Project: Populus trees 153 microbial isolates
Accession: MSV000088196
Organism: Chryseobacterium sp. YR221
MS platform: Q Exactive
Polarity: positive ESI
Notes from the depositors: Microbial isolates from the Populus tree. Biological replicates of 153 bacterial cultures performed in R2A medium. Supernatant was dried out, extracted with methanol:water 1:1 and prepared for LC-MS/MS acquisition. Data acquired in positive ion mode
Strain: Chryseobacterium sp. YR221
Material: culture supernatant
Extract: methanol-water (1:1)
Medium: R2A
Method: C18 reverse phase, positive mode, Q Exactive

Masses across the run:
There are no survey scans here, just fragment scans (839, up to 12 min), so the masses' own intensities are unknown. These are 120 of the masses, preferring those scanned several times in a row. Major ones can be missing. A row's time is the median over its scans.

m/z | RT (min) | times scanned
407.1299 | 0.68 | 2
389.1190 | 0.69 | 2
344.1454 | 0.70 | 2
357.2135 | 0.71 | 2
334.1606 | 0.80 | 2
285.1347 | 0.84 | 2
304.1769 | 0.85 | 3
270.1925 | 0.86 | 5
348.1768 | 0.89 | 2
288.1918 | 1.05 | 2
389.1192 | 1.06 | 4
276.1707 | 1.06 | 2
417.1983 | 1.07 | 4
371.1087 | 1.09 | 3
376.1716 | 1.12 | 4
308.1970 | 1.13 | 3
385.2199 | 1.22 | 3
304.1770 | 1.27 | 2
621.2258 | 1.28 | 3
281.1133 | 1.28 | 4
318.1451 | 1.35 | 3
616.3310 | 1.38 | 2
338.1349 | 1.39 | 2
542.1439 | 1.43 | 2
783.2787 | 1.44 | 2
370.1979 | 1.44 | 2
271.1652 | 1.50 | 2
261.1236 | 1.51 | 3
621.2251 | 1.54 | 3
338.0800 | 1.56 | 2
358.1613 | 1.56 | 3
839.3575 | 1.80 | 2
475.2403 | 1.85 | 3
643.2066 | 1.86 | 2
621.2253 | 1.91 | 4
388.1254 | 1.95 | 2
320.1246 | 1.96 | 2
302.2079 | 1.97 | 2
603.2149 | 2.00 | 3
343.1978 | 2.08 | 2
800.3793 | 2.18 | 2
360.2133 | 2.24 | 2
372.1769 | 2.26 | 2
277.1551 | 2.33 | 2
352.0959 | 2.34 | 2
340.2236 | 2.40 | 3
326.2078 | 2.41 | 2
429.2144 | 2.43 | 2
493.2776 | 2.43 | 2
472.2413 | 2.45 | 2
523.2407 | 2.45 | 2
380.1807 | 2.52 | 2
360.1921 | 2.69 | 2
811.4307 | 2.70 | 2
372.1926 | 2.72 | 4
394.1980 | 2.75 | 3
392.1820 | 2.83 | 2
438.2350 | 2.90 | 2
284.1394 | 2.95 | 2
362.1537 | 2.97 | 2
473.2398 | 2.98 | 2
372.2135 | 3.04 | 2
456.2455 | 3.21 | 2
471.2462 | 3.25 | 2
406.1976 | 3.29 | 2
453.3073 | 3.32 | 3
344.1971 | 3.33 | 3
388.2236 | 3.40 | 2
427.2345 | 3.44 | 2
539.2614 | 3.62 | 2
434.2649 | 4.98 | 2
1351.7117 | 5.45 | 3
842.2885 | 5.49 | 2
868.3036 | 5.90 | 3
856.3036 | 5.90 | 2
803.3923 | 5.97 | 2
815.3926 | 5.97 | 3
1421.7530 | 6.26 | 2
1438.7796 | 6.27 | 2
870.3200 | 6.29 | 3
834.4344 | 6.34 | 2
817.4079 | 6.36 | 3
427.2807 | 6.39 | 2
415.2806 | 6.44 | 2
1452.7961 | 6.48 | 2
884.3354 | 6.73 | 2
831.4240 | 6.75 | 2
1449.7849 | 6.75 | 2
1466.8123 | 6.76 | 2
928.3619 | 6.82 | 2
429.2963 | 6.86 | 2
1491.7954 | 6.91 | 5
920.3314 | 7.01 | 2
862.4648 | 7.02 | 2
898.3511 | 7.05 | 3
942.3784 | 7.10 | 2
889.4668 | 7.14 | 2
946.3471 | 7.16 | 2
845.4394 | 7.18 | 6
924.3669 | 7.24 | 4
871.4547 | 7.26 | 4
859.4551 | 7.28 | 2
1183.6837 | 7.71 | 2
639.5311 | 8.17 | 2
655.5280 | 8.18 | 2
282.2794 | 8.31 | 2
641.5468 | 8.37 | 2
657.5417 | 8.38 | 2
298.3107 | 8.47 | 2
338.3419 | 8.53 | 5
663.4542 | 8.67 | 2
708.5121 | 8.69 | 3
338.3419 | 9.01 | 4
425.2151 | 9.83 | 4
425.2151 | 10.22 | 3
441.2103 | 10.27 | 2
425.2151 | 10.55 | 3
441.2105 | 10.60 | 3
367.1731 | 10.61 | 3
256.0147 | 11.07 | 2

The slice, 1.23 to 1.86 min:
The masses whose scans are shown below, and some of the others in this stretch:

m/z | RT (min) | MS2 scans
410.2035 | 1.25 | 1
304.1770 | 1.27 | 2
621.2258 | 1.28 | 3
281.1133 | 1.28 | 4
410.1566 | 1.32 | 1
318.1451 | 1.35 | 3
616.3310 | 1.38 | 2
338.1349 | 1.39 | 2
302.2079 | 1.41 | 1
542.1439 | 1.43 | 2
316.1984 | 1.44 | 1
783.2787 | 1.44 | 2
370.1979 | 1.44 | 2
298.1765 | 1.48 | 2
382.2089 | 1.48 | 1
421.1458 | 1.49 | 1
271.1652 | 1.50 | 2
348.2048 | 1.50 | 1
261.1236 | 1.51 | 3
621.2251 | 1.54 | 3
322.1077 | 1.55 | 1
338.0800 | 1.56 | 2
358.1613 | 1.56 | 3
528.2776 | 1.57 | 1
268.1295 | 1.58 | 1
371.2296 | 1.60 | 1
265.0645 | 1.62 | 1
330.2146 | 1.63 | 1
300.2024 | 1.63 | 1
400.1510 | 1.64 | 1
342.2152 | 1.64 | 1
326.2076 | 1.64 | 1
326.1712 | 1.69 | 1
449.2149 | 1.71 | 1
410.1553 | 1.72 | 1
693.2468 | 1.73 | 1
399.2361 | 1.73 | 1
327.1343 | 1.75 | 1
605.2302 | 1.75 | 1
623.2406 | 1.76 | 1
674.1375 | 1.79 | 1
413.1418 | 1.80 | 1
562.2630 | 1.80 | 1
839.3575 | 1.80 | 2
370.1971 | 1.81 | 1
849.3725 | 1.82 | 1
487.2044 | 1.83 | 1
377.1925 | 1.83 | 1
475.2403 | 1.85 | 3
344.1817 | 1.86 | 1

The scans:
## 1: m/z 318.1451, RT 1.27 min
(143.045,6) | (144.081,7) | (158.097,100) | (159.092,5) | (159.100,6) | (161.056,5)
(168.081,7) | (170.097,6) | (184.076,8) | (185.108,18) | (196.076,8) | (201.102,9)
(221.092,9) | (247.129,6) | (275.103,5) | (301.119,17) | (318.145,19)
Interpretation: Likely formula C16H19N3O4 ([M+H]+, ion C16H20N3O4+). (p = 0.99).
Structure candidates for C16H19N3O4 [M+H]+, most likely first: CC1NC(C(=O)NC(CO)C(=O)O)Cc2c1[nH]c1ccccc21 (in silico): 0.14 | not listed: 0.86
Peaks: 143.045 C5H7N2O3+ (loss of C11H13NO) | 144.081 C10H10N+ (loss of C6H10N2O4) | 158.097 C11H12N+ (loss of C5H8N2O4) | 159.092 C10H11N2+ (loss of C6H9NO4) | 161.056 C5H9N2O4+ (loss of C11H11N) | 168.081 C12H10N+ (loss of C4H10N2O4) | 170.097 C12H12N+ (loss of C4H8N2O4) | 184.076 C12H10NO+ (loss of C4H10N2O3) | 185.108 C12H13N2+ (loss of C4H7NO4) | 196.076 C13H10NO+ (loss of C3H10N2O3) | 201.102 C12H13N2O+ (loss of C4H7NO3) | 221.092 C11H13N2O3+ (loss of C5H7NO) | 275.103 C14H15N2O4+ (loss of C2H5N) | 301.119 C16H17N2O4+ (loss of NH3) | 318.145 precursor

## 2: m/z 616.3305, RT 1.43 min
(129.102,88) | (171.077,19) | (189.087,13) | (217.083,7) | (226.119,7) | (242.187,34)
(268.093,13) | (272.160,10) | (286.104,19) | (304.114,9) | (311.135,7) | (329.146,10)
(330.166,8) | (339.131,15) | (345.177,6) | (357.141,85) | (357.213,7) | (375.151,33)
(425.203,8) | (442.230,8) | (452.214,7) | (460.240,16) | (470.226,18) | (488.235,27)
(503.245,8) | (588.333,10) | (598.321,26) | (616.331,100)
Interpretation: Likely formula C26H45N7O10 ([M+H]+, ion C26H46N7O10+). (p = 0.97).
Peaks: 129.102 C6H13N2O+ | 171.077 C7H11N2O3+ | 189.087 C7H13N2O4+ | 226.119 C10H16N3O3+ | 242.187 C12H24N3O2+ | 268.093 C11H14N3O5+ | 272.160 C12H22N3O4+ | 286.104 C11H16N3O6+ | 304.114 C11H18N3O7+ | 329.146 C13H21N4O6+ | 330.166 C14H24N3O6+ | 339.131 C14H19N4O6+ | 345.177 C14H25N4O6+ | 357.141 C14H21N4O7+ | 375.151 C14H23N4O8+ | 425.203 C19H29N4O7+ (loss of C7H17N3O3) | 442.230 C19H32N5O7+ (loss of C7H14N2O3) | 452.214 C20H30N5O7+ (loss of C6H16N2O3) | 460.240 C19H34N5O8+ (loss of C7H12N2O2) | 470.226 C20H32N5O8+ (loss of C6H14N2O2) | 488.235 C20H34N5O9+ (loss of C6H12N2O) | 503.245 C20H35N6O9+ (loss of C6H11NO) | 588.333 C25H46N7O9+ (loss of CO) | 598.321 C26H44N7O9+ (loss of H2O) | 616.331 precursor

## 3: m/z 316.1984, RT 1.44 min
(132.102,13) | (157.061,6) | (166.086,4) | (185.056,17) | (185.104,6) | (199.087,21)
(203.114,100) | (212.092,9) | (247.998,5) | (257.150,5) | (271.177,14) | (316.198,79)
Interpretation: Mass differences fit CH3NO to 271.177. Fragments with one fitting formula: 157.061 C6H9N2O3+, 132.102 C6H14NO2+. Candidate ion formulas, none certain: C13H26N5O4+, score 0.15.

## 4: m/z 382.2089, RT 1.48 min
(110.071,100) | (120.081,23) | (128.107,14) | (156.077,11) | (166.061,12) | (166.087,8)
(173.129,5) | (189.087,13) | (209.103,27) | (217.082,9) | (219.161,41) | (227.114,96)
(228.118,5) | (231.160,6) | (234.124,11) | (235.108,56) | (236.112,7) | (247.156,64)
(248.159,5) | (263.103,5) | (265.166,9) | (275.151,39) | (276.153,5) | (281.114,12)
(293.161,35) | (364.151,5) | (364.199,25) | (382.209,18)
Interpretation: Likely formula C17H27N5O5 ([M+H]+, ion C17H28N5O5+). (p = 0.99).
Peaks: 110.071 C5H8N3+ | 120.081 C8H10N+ | 128.107 C7H14NO+ | 156.077 C6H10N3O2+ | 166.061 C7H8N3O2+ | 166.087 C9H12NO2+ | 173.129 C8H17N2O2+ | 189.087 C7H13N2O4+ (loss of C10H15N3O) | 209.103 C9H13N4O2+ (loss of C8H15NO3) | 217.082 C8H13N2O5+ (loss of C9H15N3) | 219.161 C12H19N4+ (loss of C5H9NO5) | 227.114 C9H15N4O3+ (loss of C8H13NO2) | 231.160 C13H19N4+ (loss of C4H9NO5) | 234.124 C12H16N3O2+ (loss of C5H12N2O3) | 235.108 C12H15N2O3+ (loss of C5H13N3O2) | 247.156 C13H19N4O+ (loss of C4H9NO4) | 263.103 C13H15N2O4+ (loss of C4H13N3O) | 265.166 C13H21N4O2+ (loss of C4H7NO3) | 275.151 C14H19N4O2+ (loss of C3H9NO3) | 281.114 C13H17N2O5+ (loss of C4H11N3) | 293.161 C14H21N4O3+ (loss of C3H7NO2) | 364.199 C17H26N5O4+ (loss of H2O) | 382.209 precursor

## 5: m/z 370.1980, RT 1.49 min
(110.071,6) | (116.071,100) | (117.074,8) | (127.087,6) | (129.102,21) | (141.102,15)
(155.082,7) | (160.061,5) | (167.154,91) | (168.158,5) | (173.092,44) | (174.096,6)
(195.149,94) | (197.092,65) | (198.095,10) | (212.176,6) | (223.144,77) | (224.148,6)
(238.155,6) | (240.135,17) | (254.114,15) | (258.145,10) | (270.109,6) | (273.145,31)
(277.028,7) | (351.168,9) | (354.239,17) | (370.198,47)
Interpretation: Tentative composition C17H28N3O6+. (p = 0.61).
Peaks: 110.071 C5H8N3+ | 116.071 C5H10NO2+ | 127.087 C6H11N2O+ | 129.102 C6H13N2O+ | 141.102 C7H13N2O+ | 155.082 C7H11N2O2+ | 160.061 C6H10NO4+ | 167.154 C10H19N2+ | 173.092 C7H13N2O3+ (loss of C10H15NO3) | 195.149 C11H19N2O+ (loss of C6H9NO5) | 197.092 C9H13N2O3+ (loss of C8H15NO3) | 212.176 C11H22N3O+ (loss of C6H6O5) | 223.144 C12H19N2O2+ (loss of C5H9NO4) | 238.155 C12H20N3O2+ (loss of C5H8O4) | 240.135 C11H18N3O3+ (loss of C6H10O3) | 254.114 C11H16N3O4+ (loss of C6H12O2) | 258.145 C11H20N3O4+ (loss of C6H8O2) | 270.109 C11H16N3O5+ (loss of C6H12O) | 273.145 C12H21N2O5+ (loss of C5H7NO) | 370.198 precursor

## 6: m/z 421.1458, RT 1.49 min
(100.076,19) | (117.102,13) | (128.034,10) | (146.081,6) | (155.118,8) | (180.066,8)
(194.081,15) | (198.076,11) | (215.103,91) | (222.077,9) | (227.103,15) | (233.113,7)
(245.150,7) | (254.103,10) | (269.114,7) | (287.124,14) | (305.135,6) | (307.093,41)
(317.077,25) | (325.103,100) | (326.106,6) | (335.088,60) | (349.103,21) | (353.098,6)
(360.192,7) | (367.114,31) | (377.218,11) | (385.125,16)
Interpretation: Mass differences fit 2 H2O to 385.125, 3 H2O to 367.114. Candidate ion formulas, none certain: C16H25N2O11+, score 0.80. The first would be C16H24N2O11 as [M+H]+. Under C16H25N2O11+: fragment formulas: 385.125 C16H21N2O9+, 367.114 C16H19N2O8+, 353.098 C15H17N2O8+, 349.103 C16H17N2O7+, 335.088 C15H15N2O7+, 325.103 C14H17N2O7+, 317.077 C15H13N2O6+, 307.093 C14H15N2O6+, 305.135 C12H21N2O7+, 287.124 C12H19N2O6+, 269.114 C12H17N2O5+, 254.103 C12H16NO5+, 245.150 C11H21N2O4+, 233.113 C9H17N2O5+, 227.103 C10H15N2O4+, 222.077 C11H12NO4+, 215.103 C9H15N2O4+, 198.076 C9H12NO4+, 194.081 C10H12NO3+, 180.066 C9H10NO3+, 155.118 C8H15N2O+, 146.081 C6H12NO3+, 128.034 C5H6NO3+, 117.102 C5H13N2O+, 100.076 C5H10NO+.

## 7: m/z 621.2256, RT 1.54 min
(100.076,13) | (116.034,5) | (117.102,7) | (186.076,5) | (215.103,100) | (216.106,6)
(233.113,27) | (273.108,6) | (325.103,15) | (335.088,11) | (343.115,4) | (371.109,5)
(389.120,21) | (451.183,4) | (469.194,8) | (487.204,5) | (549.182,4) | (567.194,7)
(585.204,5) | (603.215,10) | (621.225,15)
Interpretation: Tentative composition C24H37N4O15+. (p = 0.58).
Peaks: 100.076 C5H10NO+ | 116.034 C4H6NO3+ | 117.102 C5H13N2O+ | 186.076 C8H12NO4+ | 215.103 C9H15N2O4+ | 233.113 C9H17N2O5+ | 273.108 C11H17N2O6+ | 325.103 C14H17N2O7+ | 335.088 C15H15N2O7+ | 343.115 C14H19N2O8+ | 371.109 C15H19N2O9+ | 389.120 C15H21N2O10+ | 469.194 C20H29N4O9+ (loss of C4H8O6) | 567.194 C24H31N4O12+ (loss of 3 H2O) | 585.204 C24H33N4O13+ (loss of 2 H2O) | 603.215 C24H35N4O14+ (loss of H2O) | 621.225 precursor

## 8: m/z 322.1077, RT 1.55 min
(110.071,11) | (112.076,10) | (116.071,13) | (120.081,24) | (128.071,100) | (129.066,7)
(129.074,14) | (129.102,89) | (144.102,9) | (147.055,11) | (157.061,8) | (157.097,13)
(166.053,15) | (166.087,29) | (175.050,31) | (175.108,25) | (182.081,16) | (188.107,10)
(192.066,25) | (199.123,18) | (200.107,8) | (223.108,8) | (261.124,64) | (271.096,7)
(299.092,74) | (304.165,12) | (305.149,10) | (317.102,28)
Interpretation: Likely metal adduct ion. (p = 0.51)

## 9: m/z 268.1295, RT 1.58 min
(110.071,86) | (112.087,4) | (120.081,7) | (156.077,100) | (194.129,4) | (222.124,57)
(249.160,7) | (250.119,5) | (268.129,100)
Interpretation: The ion is C12H18N3O4+. (p = 1.00).
Peaks: 110.071 C5H8N3+ (loss of C7H10O4) | 112.087 C5H10N3+ (loss of C7H8O4) | 120.081 C8H10N+ (loss of C4H8N2O4) | 156.077 C6H10N3O2+ (loss of C6H8O2) | 194.129 C10H16N3O+ (loss of C2H2O3) | 222.124 C11H16N3O2+ (loss of CH2O2) | 250.119 C12H16N3O3+ (loss of H2O) | 268.129 precursor

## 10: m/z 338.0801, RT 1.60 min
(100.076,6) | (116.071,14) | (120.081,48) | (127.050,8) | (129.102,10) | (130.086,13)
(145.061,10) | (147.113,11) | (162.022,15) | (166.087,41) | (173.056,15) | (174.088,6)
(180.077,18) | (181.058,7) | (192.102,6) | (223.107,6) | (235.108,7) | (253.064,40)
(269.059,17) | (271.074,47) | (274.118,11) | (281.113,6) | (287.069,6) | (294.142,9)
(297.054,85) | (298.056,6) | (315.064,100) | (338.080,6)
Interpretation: Fragments with one fitting formula: 174.088 C6H12N3O3+, 173.056 C6H9N2O4+, 145.061 C5H9N2O3+, 130.086 C6H12NO2+, 129.102 C6H13N2O+, 127.050 C5H7N2O2+, 120.081 C8H10N+, 116.071 C5H10NO2+, 100.076 C5H10NO+. Often a marker: 120.081 (phenylalanine immonium); isomers are possible.

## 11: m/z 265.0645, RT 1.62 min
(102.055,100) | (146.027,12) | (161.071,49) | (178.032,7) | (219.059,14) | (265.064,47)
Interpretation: Level 4: C12H12N2O3S | [M+H]+.
Peaks: 102.055 C4H8NO2+ (loss of C8H5NOS) | 146.027 C5H8NO2S+ (loss of C7H5NO) | 161.071 C9H9N2O+ (loss of C3H4O2S) | 178.032 C9H8NOS+ (loss of C3H5NO2) | 219.059 C11H11N2OS+ (loss of CH2O2) | 265.064 precursor

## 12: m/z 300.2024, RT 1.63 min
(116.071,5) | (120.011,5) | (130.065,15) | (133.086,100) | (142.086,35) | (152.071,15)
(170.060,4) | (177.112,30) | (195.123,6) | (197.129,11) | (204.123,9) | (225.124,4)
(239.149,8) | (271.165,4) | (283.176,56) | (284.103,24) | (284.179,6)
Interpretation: The ion is C12H30NO7+. (p = 0.97).
Peaks: 133.086 C6H13O3+ | 152.071 C8H10NO2+ | 195.123 C8H19O5+ (loss of C4H11NO2) | 204.123 C9H18NO4+ | 239.149 C10H23O6+ (loss of C2H7NO) | 283.176 C12H27O7+ (loss of NH3)

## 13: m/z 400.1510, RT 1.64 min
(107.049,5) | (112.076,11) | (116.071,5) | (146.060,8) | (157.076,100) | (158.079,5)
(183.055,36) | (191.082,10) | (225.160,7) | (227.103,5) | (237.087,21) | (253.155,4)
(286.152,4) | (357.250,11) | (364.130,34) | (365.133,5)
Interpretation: Mass differences fit 2 H2O to 364.130. Fragments with one fitting formula: 157.076 C10H9N2+, 116.071 C5H10NO2+, 112.076 C6H10NO+.

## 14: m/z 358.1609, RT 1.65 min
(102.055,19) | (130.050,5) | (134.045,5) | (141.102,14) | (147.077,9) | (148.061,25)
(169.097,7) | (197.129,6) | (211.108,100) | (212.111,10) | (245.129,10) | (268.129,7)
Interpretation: Tentative composition C15H24N3O7+. (p = 0.53).
Peaks: 102.055 C4H8NO2+ | 130.050 C5H8NO3+ | 134.045 C4H8NO4+ | 141.102 C7H13N2O+ | 147.077 C5H11N2O3+ | 148.061 C5H10NO4+ | 169.097 C8H13N2O2+ (loss of C7H11NO5) | 197.129 C10H17N2O2+ (loss of C5H7NO5) | 211.108 C10H15N2O3+ (loss of C5H9NO4) | 245.129 C14H17N2O2+ | 268.129 C12H18N3O4+ (loss of C3H6O3)

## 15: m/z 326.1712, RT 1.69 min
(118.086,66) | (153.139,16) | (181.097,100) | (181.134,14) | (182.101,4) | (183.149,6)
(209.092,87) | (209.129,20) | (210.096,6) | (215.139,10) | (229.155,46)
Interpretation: Likely formula C15H23N3O5 ([M+H]+, ion C15H24N3O5+). (p = 0.96).
Peaks: 118.086 C5H12NO2+ | 153.139 C9H17N2+ (loss of C6H7NO5) | 181.097 C9H13N2O2+ (loss of C6H11NO3) | 181.134 C10H17N2O+ (loss of C5H7NO4) | 183.149 C10H19N2O+ (loss of C5H5NO4) | 209.092 C10H13N2O3+ (loss of C5H11NO2) | 209.129 C11H17N2O2+ (loss of C4H7NO3) | 215.139 C10H19N2O3+ (loss of C5H5NO2) | 229.155 C11H21N2O3+ (loss of C4H3NO2)

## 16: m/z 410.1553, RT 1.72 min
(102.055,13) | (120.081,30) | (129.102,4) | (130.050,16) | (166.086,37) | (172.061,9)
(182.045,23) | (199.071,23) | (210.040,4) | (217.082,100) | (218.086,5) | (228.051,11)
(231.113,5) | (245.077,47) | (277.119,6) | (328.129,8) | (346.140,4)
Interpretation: Likely formula C18H23N3O8 ([M+H]+, ion C18H24N3O8+). (p = 1.00).
Structure candidates for C18H23N3O8 [M+H]+, most likely first: Asp-Glu-Phe, NC(CC(=O)O)C(=O)NC(CCC(=O)O)C(=O)NC(Cc1ccccc1)C(=O)O: 0.46 | not listed: 0.54
Peaks: 102.055 C4H8NO2+ | 120.081 C8H10N+ | 129.102 C6H13N2O+ | 130.050 C5H8NO3+ | 166.086 C9H12NO2+ | 172.061 C7H10NO4+ | 182.045 C8H8NO4+ | 199.071 C8H11N2O4+ | 210.040 C9H8NO5+ | 217.082 C8H13N2O5+ (loss of C10H11NO3) | 228.051 C9H10NO6+ (loss of C9H14N2O2) | 231.113 C13H15N2O2+ (loss of C5H9NO6) | 245.077 C9H13N2O6+ (loss of C9H11NO2) | 277.119 C14H17N2O4+ (loss of C4H7NO4) | 328.129 C17H18N3O4+ | 346.140 C17H20N3O5+ (loss of CH2O2 + H2O)

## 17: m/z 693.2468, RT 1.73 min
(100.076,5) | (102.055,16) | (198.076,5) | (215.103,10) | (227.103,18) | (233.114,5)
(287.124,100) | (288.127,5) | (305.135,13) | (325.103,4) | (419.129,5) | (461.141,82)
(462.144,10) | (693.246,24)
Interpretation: Fragments with one fitting formula: 102.055 C4H8NO2+, 100.076 C5H10NO+. Candidate ion formulas, none certain: C27H41N4O17+, score 0.43.

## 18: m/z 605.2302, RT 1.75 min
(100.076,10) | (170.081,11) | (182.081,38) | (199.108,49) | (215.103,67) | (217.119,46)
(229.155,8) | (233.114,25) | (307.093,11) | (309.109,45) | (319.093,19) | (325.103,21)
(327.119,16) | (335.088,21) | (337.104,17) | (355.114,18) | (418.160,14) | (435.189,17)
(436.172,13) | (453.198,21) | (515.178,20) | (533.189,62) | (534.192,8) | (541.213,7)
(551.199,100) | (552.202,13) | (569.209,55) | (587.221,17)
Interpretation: Tentative composition C24H37N4O14+. (p = 0.59).
Peaks: 100.076 C5H10NO+ | 170.081 C8H12NO3+ | 182.081 C9H12NO3+ | 199.108 C9H15N2O3+ | 215.103 C9H15N2O4+ | 217.119 C9H17N2O4+ | 229.155 C11H21N2O3+ | 233.114 C9H17N2O5+ | 307.093 C14H15N2O6+ | 309.109 C14H17N2O6+ | 319.093 C15H15N2O6+ | 325.103 C14H17N2O7+ | 327.119 C14H19N2O7+ | 335.088 C15H15N2O7+ | 337.104 C15H17N2O7+ | 355.114 C15H19N2O8+ | 435.189 C20H27N4O7+ (loss of C4H10O7) | 436.172 C20H26N3O8+ (loss of C4H11NO6) | 541.213 C23H33N4O11+ (loss of CH2O2 + H2O) | 551.199 C24H31N4O11+ (loss of 3 H2O) | 569.209 C24H33N4O12+ (loss of 2 H2O) | 587.221 C24H35N4O13+ (loss of H2O)

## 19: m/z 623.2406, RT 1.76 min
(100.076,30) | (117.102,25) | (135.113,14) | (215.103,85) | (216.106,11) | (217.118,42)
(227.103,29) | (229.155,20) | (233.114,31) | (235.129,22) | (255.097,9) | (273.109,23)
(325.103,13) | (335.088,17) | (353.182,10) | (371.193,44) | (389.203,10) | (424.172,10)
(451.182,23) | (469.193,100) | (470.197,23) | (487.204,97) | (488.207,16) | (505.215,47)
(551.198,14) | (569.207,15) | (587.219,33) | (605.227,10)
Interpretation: Mass differences fit 2 H2O to 587.219. Candidate ion formulas, none certain: C24H39N4O15+, score 0.74. The first would be C24H38N4O15 as [M+H]+. Under C24H39N4O15+: fragment formulas: 587.219 C24H35N4O13+, 451.182 C19H31O12+, 424.172 C19H26N3O8+, 371.193 C16H27N4O6+, 335.088 C15H15N2O7+, 325.103 C14H17N2O7+, 273.109 C11H17N2O6+, 235.129 C9H19N2O5+, 233.114 C9H17N2O5+, 229.155 C11H21N2O3+, 227.103 C10H15N2O4+, 217.118 C9H17N2O4+, 215.103 C9H15N2O4+, 135.113 C5H15N2O2+, 117.102 C5H13N2O+, 100.076 C5H10NO+.

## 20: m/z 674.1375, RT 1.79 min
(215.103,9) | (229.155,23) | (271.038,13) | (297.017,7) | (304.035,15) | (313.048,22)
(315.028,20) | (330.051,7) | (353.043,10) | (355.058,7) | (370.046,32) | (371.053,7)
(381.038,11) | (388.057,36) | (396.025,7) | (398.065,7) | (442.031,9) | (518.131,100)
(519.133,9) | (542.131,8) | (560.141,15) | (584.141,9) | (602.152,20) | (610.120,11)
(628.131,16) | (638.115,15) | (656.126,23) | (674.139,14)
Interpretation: Mass differences fit H2O to 656.126, CH2O2 to 628.131, CH2O2 + H2O to 610.120.

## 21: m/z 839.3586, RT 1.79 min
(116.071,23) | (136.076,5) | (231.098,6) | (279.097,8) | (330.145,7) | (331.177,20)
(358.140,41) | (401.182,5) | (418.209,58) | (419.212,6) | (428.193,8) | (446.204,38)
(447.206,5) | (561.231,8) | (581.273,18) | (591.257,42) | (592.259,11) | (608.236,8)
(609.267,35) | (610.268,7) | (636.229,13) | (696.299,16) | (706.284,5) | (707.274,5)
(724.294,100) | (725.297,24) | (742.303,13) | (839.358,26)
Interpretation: Fragments with one fitting formula: 136.076 C8H10NO+, 116.071 C5H10NO2+.

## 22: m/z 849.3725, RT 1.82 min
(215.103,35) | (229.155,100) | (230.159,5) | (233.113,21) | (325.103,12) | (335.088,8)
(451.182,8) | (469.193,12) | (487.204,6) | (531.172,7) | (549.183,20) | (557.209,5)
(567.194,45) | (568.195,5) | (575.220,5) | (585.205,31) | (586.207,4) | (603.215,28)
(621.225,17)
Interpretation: Tentative composition C40H57N4O16+. Another ion of the same compound would help confirm this. (p = 0.59).
Peaks: 215.103 C9H15N2O4+ | 229.155 C11H21N2O3+ | 233.113 C9H17N2O5+ | 325.103 C14H17N2O7+ | 335.088 C15H15N2O7+ | 575.220 C23H35N4O13+ | 585.205 C24H33N4O13+ | 603.215 C24H35N4O14+ | 621.225 C24H37N4O15+

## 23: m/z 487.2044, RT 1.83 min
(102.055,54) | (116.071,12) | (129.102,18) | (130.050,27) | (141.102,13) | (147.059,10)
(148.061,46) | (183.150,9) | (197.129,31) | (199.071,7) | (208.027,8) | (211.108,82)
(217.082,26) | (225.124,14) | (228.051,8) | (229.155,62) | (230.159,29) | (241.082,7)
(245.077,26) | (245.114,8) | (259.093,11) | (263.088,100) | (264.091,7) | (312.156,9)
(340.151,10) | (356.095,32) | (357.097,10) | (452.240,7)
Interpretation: Fragments with one fitting formula: 148.061 C5H10NO4+, 141.102 C7H13N2O+, 130.050 C5H8NO3+, 129.102 C6H13N2O+, 116.071 C5H10NO2+, 102.055 C4H8NO2+.

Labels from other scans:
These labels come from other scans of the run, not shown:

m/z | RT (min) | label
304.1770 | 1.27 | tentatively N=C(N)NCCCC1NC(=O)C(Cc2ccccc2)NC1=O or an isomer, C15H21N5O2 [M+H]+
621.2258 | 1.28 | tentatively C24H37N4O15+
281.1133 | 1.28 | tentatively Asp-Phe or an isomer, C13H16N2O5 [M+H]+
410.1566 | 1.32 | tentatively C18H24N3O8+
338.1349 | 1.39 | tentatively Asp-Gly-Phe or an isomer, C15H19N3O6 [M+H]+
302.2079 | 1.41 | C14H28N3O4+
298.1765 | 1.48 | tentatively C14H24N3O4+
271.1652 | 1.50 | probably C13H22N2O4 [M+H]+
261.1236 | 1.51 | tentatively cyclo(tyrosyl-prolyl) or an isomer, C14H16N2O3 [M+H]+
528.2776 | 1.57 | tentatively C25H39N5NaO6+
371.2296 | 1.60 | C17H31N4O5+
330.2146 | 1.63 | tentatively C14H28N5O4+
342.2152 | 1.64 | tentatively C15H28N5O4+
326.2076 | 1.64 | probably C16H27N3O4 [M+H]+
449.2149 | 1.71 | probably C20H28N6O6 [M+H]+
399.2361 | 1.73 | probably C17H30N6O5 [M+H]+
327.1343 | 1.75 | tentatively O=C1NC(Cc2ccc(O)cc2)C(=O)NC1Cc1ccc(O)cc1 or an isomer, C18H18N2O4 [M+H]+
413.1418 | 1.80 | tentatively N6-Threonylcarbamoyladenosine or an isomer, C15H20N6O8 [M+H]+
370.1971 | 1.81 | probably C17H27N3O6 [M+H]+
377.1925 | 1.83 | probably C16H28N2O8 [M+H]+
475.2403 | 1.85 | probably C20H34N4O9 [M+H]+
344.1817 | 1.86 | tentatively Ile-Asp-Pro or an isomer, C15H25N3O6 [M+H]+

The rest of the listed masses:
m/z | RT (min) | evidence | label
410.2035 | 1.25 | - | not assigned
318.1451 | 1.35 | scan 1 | probably C16H19N3O4 [M+H]+
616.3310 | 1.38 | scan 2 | probably C26H45N7O10 [M+H]+
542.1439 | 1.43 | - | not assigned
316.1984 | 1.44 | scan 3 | not assigned
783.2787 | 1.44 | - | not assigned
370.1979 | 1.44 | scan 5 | tentatively C17H28N3O6+
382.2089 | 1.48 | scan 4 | probably C17H27N5O5 [M+H]+
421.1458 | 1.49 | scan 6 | not assigned
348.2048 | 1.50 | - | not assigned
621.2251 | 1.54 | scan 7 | tentatively C24H37N4O15+
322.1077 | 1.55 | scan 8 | probably a metal adduct ion
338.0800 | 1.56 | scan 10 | not assigned
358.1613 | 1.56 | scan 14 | tentatively C15H24N3O7+
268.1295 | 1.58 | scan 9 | C12H18N3O4+
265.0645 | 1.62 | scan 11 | probably C12H12N2O3S [M+H]+
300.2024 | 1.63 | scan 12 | C12H30NO7+
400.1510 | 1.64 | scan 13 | not assigned
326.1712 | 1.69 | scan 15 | probably C15H23N3O5 [M+H]+
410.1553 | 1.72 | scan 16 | probably C18H23N3O8 [M+H]+
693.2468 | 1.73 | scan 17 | not assigned
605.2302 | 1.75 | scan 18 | tentatively C24H37N4O14+
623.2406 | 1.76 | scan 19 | not assigned
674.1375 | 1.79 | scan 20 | not assigned
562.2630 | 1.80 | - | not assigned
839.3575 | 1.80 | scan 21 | not assigned
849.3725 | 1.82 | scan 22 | tentatively C40H57N4O16+
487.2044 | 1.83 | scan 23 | not assigned